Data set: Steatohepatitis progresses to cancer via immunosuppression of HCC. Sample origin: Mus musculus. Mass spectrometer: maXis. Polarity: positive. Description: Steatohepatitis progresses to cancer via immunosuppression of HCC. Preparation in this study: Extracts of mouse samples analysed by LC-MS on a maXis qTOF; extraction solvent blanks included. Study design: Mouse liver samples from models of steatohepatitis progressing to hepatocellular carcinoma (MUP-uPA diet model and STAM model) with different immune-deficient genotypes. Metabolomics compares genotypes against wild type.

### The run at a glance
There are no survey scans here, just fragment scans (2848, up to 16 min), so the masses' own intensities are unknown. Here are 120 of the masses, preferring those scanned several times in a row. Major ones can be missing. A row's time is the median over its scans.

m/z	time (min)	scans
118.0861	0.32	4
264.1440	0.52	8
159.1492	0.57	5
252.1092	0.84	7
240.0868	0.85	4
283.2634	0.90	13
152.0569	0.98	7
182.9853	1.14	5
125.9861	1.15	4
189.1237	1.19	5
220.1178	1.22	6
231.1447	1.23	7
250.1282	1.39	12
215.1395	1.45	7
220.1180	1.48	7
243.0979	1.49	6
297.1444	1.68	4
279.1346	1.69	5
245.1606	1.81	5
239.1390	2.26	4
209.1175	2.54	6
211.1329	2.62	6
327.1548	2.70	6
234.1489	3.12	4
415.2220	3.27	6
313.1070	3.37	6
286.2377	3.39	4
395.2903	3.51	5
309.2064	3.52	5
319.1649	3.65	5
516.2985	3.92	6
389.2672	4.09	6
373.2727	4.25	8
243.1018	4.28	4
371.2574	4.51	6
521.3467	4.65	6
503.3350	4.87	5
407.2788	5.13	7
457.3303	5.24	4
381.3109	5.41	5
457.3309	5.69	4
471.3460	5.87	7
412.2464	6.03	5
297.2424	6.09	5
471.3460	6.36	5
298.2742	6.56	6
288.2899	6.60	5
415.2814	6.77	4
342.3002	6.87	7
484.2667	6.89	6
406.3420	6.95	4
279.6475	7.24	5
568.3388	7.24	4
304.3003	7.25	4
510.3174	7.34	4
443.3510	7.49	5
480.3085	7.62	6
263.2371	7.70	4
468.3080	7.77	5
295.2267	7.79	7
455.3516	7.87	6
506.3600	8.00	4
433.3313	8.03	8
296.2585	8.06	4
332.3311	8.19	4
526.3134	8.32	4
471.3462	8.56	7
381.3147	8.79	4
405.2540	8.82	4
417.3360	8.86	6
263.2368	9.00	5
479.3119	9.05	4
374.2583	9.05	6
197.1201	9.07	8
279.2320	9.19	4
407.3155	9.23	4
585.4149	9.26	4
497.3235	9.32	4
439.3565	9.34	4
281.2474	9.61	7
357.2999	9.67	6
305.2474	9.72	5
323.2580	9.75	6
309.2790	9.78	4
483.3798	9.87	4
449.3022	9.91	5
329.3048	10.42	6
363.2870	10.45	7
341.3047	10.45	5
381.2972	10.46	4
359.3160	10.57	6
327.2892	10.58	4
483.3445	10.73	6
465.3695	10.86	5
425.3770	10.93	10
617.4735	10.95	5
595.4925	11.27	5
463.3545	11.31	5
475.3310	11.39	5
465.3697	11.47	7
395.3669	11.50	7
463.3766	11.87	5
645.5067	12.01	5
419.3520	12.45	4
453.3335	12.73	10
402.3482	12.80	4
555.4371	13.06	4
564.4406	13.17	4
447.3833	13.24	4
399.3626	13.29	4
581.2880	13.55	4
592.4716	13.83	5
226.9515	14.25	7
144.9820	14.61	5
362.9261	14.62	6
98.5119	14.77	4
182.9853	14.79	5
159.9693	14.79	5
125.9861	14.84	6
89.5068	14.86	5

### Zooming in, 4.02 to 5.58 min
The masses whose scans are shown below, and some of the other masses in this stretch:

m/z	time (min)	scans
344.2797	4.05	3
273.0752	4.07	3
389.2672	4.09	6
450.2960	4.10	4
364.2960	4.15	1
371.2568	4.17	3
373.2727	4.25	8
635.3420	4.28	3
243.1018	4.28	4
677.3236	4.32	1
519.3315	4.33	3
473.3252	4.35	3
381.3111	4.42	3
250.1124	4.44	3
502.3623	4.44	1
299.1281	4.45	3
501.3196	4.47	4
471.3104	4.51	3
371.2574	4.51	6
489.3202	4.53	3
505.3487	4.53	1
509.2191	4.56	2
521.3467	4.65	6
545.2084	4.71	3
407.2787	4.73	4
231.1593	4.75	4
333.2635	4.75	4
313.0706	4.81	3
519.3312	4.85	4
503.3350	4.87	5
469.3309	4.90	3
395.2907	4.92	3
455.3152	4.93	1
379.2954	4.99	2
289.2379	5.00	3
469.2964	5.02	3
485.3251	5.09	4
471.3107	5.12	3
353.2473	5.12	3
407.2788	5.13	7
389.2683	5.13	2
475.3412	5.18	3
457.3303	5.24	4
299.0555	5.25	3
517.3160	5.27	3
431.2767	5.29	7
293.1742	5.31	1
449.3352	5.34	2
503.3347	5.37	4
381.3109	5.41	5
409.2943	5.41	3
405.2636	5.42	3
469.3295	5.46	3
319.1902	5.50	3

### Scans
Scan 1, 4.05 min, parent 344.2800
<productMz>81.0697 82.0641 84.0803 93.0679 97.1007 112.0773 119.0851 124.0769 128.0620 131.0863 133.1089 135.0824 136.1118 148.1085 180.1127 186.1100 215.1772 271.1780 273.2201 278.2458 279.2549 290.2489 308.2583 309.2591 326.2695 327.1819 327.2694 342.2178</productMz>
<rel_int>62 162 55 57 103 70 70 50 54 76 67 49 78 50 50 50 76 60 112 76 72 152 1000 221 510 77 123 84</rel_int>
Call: The ion is C19H38NO4+.
Peak formulas, by exact mass:
m/z 81.0697 C6H9+
m/z 82.0641 C5H8N+
m/z 84.0803 C5H10N+
m/z 97.1007 C7H13+
m/z 119.0851 C9H11+
m/z 131.0863 C10H11+
m/z 136.1118 C9H14N+
m/z 273.2201 C19H29O+
m/z 290.2489 C19H32NO+
m/z 308.2583 C19H34NO2+
m/z 326.2695 C19H36NO3+

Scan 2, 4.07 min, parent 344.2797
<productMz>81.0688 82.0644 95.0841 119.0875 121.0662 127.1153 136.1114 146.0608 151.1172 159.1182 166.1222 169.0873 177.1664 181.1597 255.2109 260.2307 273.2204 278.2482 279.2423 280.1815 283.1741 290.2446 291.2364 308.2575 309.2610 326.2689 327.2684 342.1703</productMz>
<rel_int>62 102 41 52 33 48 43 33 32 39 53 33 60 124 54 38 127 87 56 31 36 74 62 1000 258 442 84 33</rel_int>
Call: The ion is C19H38NO4+.
Peak formulas, by exact mass:
m/z 81.0688 C6H9+
m/z 82.0644 C5H8N+
m/z 136.1114 C9H14N+
m/z 166.1222 C10H16NO+
m/z 255.2109 C19H27+
m/z 273.2204 C19H29O+
m/z 278.2482 C18H32NO+
m/z 308.2575 C19H34NO2+
m/z 326.2689 C19H36NO3+

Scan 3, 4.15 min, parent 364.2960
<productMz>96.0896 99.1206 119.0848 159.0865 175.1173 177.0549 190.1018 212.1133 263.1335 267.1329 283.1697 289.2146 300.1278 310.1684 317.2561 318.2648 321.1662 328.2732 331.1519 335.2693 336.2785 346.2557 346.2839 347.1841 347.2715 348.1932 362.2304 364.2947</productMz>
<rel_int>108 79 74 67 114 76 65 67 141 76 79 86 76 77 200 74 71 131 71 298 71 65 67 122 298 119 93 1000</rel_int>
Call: By mass alone: 119.0848 C9H11+.

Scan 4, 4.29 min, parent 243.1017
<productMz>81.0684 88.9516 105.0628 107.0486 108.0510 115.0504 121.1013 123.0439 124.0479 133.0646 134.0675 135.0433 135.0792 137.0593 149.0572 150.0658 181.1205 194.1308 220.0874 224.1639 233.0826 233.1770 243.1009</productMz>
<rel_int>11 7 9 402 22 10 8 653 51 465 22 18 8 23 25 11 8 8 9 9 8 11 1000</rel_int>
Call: [M+H]+ of Equol (C15H14O3); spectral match. Oc1ccc(C2COc3cc(O)ccc3C2)cc1.
Peak formulas, by exact mass:
m/z 107.0486 C7H7O+ hydroxybenzyl
m/z 123.0439 C7H7O2+
m/z 133.0646 C9H9O+
m/z 135.0433 C8H7O2+
m/z 137.0593 C8H9O2+
m/z 243.1009 C15H15O3+ (precursor)

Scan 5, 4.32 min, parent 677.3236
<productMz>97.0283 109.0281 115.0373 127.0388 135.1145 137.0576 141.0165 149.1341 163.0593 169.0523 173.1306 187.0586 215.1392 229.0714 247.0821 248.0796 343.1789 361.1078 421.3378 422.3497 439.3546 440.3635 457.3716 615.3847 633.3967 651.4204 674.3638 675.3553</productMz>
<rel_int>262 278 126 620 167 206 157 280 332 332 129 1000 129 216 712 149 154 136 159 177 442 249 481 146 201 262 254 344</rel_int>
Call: By mass alone: 127.0388 C6H7O3+, 97.0283 C5H5O2+.

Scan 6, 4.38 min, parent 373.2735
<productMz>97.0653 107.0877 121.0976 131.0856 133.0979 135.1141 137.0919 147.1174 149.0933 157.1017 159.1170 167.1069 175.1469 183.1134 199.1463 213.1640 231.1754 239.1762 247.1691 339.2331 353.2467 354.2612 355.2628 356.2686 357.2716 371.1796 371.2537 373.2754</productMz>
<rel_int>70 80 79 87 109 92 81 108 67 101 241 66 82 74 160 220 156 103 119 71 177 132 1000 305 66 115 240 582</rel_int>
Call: The ion is C24H37O3+.
Peak formulas, by exact mass:
m/z 97.0653 C6H9O+
m/z 131.0856 C10H11+
m/z 147.1174 C11H15+
m/z 157.1017 C12H13+
m/z 159.1170 C12H15+
m/z 167.1069 C10H15O2+
m/z 213.1640 C16H21+
m/z 247.1691 C16H23O2+
m/z 339.2331 C23H31O2+
m/z 355.2628 C24H35O2+
m/z 373.2754 C24H37O3+ (precursor)

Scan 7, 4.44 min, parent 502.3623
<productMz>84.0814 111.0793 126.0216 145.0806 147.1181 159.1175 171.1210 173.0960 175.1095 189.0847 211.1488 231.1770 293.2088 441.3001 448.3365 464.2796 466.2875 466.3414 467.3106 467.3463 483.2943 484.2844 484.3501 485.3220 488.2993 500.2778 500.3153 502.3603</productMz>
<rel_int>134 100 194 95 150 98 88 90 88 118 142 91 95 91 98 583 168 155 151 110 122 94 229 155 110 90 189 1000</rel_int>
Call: Mass differences fit H2O to 484.3501, 2 H2O to 466.3414. By mass alone: 84.0814 C5H10N+. Often a marker: 84.0814 (lysine or pipecolate immonium); isomers are possible.

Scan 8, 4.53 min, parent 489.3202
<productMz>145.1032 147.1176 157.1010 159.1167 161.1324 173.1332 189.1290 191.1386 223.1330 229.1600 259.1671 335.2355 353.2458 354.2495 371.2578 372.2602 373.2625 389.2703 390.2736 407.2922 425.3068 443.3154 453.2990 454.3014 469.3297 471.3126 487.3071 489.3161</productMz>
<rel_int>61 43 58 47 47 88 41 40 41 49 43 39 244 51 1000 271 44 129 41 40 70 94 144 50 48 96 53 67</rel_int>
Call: The ion is C29H45O6+.
Peak formulas, by exact mass:
m/z 147.1176 C11H15+
m/z 157.1010 C12H13+
m/z 159.1167 C12H15+
m/z 161.1324 C12H17+
m/z 173.1332 C13H17+
m/z 223.1330 C13H19O3+
m/z 353.2458 C24H33O2+
m/z 371.2578 C24H35O3+
m/z 407.2922 C28H39O2+
m/z 443.3154 C28H43O4+
m/z 453.2990 C29H41O4+
m/z 489.3161 C29H45O6+ (precursor)

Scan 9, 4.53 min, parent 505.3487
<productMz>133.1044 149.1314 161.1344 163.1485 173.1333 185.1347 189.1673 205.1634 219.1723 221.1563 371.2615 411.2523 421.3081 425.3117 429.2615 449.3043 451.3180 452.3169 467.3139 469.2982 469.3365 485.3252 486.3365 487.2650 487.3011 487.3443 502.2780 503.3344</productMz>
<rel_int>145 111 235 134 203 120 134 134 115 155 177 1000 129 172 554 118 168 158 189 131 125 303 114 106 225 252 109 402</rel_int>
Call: Mass differences fit 3 H2O to 451.3180. By mass alone: 163.1485 C12H19+.

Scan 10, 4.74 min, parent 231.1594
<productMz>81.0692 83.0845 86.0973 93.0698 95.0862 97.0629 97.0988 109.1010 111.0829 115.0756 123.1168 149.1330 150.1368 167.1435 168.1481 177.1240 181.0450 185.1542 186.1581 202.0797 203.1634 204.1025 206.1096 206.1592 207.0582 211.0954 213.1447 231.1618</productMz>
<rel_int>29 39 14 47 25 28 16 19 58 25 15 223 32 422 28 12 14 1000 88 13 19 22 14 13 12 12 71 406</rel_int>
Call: C12H23O4+; most likely C12H22O4 as [M+H]+. No structure assigned.
Peak formulas, by exact mass:
m/z 93.0698 C7H9+
m/z 149.1330 C11H17+
m/z 167.1435 C11H19O+
m/z 185.1542 C11H21O2+

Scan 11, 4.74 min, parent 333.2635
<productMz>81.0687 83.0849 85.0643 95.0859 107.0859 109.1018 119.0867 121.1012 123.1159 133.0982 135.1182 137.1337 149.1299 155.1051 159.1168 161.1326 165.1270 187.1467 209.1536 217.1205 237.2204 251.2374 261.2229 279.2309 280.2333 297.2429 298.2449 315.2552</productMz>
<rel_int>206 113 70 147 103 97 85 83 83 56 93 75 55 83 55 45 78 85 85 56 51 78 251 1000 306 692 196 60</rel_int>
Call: C18H37O5+; most likely C18H36O5 as [M+H]+. No structure assigned.
Peak formulas, by exact mass:
m/z 83.0849 C6H11+
m/z 85.0643 C5H9O+
m/z 95.0859 C7H11+
m/z 107.0859 C8H11+
m/z 109.1018 C8H13+
m/z 121.1012 C9H13+
m/z 123.1159 C9H15+
m/z 159.1168 C12H15+
m/z 161.1326 C12H17+
m/z 165.1270 C11H17O+
m/z 237.2204 C16H29O+
m/z 251.2374 C17H31O+
m/z 279.2309 C18H31O2+
m/z 297.2429 C18H33O3+

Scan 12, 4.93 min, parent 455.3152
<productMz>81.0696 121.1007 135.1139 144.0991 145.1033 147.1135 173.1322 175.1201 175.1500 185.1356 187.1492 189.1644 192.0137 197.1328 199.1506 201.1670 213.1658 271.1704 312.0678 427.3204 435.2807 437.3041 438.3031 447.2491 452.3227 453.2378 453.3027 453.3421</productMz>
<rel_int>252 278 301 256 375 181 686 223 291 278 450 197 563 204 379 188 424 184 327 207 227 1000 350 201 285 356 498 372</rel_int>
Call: The ion is C29H43O4+.

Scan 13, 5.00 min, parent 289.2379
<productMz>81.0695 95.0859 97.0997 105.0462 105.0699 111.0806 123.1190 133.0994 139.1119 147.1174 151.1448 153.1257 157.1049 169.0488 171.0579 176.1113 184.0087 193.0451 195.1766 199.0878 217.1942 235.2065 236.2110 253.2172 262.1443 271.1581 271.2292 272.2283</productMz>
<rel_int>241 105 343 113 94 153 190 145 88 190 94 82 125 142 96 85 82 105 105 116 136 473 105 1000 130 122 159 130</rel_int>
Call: The ion is C16H33O4+.
Peak formulas, by exact mass:
m/z 81.0695 C6H9+
m/z 95.0859 C7H11+
m/z 105.0699 C8H9+
m/z 111.0806 C7H11O+
m/z 139.1119 C9H15O+
m/z 147.1174 C11H15+
m/z 217.1942 C16H25+
m/z 235.2065 C16H27O+
m/z 253.2172 C16H29O2+

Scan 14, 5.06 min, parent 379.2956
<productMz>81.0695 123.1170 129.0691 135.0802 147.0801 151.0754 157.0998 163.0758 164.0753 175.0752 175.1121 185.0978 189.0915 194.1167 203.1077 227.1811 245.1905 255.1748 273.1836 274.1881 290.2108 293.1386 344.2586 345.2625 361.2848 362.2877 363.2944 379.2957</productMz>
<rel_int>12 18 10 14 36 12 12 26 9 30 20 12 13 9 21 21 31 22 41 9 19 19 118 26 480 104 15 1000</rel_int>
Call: Tentative composition C22H39N2O3+.
Peak formulas, by exact mass:
m/z 147.0801 C10H11O+
m/z 163.0758 C10H11O2+
m/z 175.0752 C11H11O2+
m/z 175.1121 C12H15O+
m/z 245.1905 C17H25O+
m/z 290.2108 C18H28NO2+
m/z 344.2586 C22H34NO2+
m/z 361.2848 C22H37N2O2+
m/z 379.2957 C22H39N2O3+ (precursor)

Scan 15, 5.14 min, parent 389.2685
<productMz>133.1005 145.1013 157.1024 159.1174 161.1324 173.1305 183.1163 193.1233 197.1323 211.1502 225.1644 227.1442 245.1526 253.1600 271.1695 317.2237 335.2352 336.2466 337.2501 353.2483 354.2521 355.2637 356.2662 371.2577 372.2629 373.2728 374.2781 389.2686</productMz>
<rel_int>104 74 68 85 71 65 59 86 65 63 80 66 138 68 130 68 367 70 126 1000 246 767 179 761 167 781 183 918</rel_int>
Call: The ion is C24H37O4+.
Peak formulas, by exact mass:
m/z 133.1005 C10H13+
m/z 145.1013 C11H13+
m/z 159.1174 C12H15+
m/z 161.1324 C12H17+
m/z 183.1163 C14H15+
m/z 197.1323 C15H17+
m/z 225.1644 C17H21+
m/z 245.1526 C16H21O2+
m/z 271.1695 C18H23O2+
m/z 335.2352 C24H31O+
m/z 353.2483 C24H33O2+
m/z 371.2577 C24H35O3+
m/z 389.2686 C24H37O4+ (precursor)

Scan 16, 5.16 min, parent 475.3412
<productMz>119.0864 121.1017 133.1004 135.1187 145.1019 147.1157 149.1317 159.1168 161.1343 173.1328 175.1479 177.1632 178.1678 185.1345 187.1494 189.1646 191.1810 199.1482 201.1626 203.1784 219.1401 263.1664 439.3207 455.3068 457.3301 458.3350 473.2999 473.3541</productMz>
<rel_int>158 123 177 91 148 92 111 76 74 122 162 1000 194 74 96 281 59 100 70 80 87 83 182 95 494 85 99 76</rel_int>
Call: C29H47O5+; most likely C29H46O5 as [M+H]+. No structure assigned.
Peak formulas, by exact mass:
m/z 119.0864 C9H11+
m/z 121.1017 C9H13+
m/z 133.1004 C10H13+
m/z 145.1019 C11H13+
m/z 149.1317 C11H17+
m/z 159.1168 C12H15+
m/z 173.1328 C13H17+
m/z 175.1479 C13H19+
m/z 177.1632 C13H21+
m/z 199.1482 C15H19+
m/z 203.1784 C15H23+
m/z 439.3207 C29H43O3+
m/z 457.3301 C29H45O4+

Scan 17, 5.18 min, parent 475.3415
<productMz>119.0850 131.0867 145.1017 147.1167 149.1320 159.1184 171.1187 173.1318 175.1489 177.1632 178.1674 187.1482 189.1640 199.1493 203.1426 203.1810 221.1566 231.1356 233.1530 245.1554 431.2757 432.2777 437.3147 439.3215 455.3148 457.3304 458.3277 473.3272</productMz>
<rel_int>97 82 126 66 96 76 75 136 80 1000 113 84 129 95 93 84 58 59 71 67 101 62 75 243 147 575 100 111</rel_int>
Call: C29H47O5+; most likely C29H46O5 as [M+H]+. No structure assigned.
Peak formulas, by exact mass:
m/z 119.0850 C9H11+
m/z 145.1017 C11H13+
m/z 147.1167 C11H15+
m/z 149.1320 C11H17+
m/z 173.1318 C13H17+
m/z 175.1489 C13H19+
m/z 177.1632 C13H21+
m/z 187.1482 C14H19+
m/z 189.1640 C14H21+
m/z 203.1426 C14H19O+
m/z 233.1530 C15H21O2+
m/z 439.3215 C29H43O3+
m/z 457.3304 C29H45O4+

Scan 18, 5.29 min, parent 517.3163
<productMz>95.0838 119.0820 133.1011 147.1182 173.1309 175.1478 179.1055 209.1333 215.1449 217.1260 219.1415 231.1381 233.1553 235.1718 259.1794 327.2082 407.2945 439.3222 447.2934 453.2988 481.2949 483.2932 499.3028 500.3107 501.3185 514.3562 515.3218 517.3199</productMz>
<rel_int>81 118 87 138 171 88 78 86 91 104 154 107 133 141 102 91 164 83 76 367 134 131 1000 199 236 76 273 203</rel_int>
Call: The ion is C30H45O7+.
Peak formulas, by exact mass:
m/z 133.1011 C10H13+
m/z 175.1478 C13H19+
m/z 231.1381 C15H19O2+
m/z 407.2945 C28H39O2+
m/z 439.3222 C29H43O3+
m/z 453.2988 C29H41O4+
m/z 481.2949 C30H41O5+
m/z 499.3028 C30H43O6+
m/z 500.3107 C30H44O6+•
m/z 517.3199 C30H45O7+ (precursor)

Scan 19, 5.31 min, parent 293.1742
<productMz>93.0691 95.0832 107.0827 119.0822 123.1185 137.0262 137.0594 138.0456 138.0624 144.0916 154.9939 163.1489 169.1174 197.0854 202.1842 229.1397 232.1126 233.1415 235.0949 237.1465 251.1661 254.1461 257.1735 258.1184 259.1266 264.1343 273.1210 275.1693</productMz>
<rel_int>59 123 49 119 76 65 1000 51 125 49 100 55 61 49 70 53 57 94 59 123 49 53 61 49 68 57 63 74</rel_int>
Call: C17H25O4+; most likely C17H24O4 as [M+H]+. No structure assigned.
Peak formulas, by exact mass:
m/z 93.0691 C7H9+
m/z 137.0594 C8H9O2+
m/z 163.1489 C12H19+

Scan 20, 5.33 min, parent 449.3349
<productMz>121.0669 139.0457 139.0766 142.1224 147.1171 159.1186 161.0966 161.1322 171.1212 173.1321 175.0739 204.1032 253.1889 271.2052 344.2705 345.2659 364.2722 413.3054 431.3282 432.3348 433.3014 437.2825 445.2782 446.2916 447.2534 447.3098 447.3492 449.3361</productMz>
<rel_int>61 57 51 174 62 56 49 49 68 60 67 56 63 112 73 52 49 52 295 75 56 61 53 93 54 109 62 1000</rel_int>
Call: Tentative composition C26H45N2O4+. A better scan would help confirm this.

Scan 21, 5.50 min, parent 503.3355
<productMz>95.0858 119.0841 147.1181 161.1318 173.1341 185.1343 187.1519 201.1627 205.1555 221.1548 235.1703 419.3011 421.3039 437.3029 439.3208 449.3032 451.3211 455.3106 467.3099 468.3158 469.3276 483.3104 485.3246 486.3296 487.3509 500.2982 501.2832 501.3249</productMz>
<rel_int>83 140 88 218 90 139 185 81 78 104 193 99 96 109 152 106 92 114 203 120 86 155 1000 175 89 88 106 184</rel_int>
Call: The ion is C30H47O6+. A better scan would help confirm this.

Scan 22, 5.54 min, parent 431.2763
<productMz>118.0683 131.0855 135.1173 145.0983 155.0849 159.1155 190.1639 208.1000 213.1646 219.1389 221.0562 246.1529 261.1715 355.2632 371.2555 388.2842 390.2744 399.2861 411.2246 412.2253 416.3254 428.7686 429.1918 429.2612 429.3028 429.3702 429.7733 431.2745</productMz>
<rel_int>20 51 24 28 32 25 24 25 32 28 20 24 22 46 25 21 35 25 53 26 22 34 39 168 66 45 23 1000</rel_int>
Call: Tentative composition C24H40NaO5+.

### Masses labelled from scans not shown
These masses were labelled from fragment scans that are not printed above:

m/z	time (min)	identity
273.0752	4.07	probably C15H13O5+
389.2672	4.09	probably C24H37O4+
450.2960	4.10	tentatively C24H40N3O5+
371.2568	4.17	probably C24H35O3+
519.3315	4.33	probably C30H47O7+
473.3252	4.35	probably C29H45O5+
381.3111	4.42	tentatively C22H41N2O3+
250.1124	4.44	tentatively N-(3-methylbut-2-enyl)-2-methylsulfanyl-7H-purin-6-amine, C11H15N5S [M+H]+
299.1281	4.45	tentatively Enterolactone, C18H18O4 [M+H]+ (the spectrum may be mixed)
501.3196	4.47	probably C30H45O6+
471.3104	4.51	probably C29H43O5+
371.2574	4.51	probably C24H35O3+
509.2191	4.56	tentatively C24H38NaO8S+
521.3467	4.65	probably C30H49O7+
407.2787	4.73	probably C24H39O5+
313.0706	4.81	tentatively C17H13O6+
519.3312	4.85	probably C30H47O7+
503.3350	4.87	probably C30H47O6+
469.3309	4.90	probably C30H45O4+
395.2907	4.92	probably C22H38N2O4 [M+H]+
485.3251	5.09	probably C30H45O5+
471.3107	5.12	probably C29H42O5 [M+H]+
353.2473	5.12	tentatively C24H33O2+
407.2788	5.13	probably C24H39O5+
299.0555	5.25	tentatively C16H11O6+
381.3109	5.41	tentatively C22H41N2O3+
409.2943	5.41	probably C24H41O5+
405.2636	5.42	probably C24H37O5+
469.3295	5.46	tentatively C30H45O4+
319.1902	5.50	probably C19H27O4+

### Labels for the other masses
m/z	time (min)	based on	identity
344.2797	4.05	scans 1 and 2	C19H38NO4+
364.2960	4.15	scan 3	no label
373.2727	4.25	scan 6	C24H37O3+
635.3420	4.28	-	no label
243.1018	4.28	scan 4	putatively Equol, C15H14O3 [M+H]+
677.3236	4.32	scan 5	no label
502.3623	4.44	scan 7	no label
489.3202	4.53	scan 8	C29H45O6+
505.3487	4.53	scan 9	no label
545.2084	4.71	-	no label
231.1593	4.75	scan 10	probably C12H22O4 [M+H]+
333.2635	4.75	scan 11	probably C18H36O5 [M+H]+
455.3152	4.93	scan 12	probably C29H43O4+
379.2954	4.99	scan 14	tentatively C22H39N2O3+
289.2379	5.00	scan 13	C16H33O4+
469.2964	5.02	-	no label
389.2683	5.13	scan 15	C24H37O4+
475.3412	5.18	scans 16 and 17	probably C29H46O5 [M+H]+
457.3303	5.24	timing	probably [M+H-H2O]+ of the molecule that gives 475.3412 (C29H46O5)
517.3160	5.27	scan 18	C30H45O7+
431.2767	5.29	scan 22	tentatively C24H40NaO5+
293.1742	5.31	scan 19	probably C17H24O4 [M+H]+
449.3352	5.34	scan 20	tentatively C26H45N2O4+
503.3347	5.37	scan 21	probably C30H47O6+

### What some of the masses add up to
- At 5.18 min, 2 masses probably come from one molecule, C29H46O5: 475.3412 [M+H]+ and 457.3303 [M+H-H2O]+.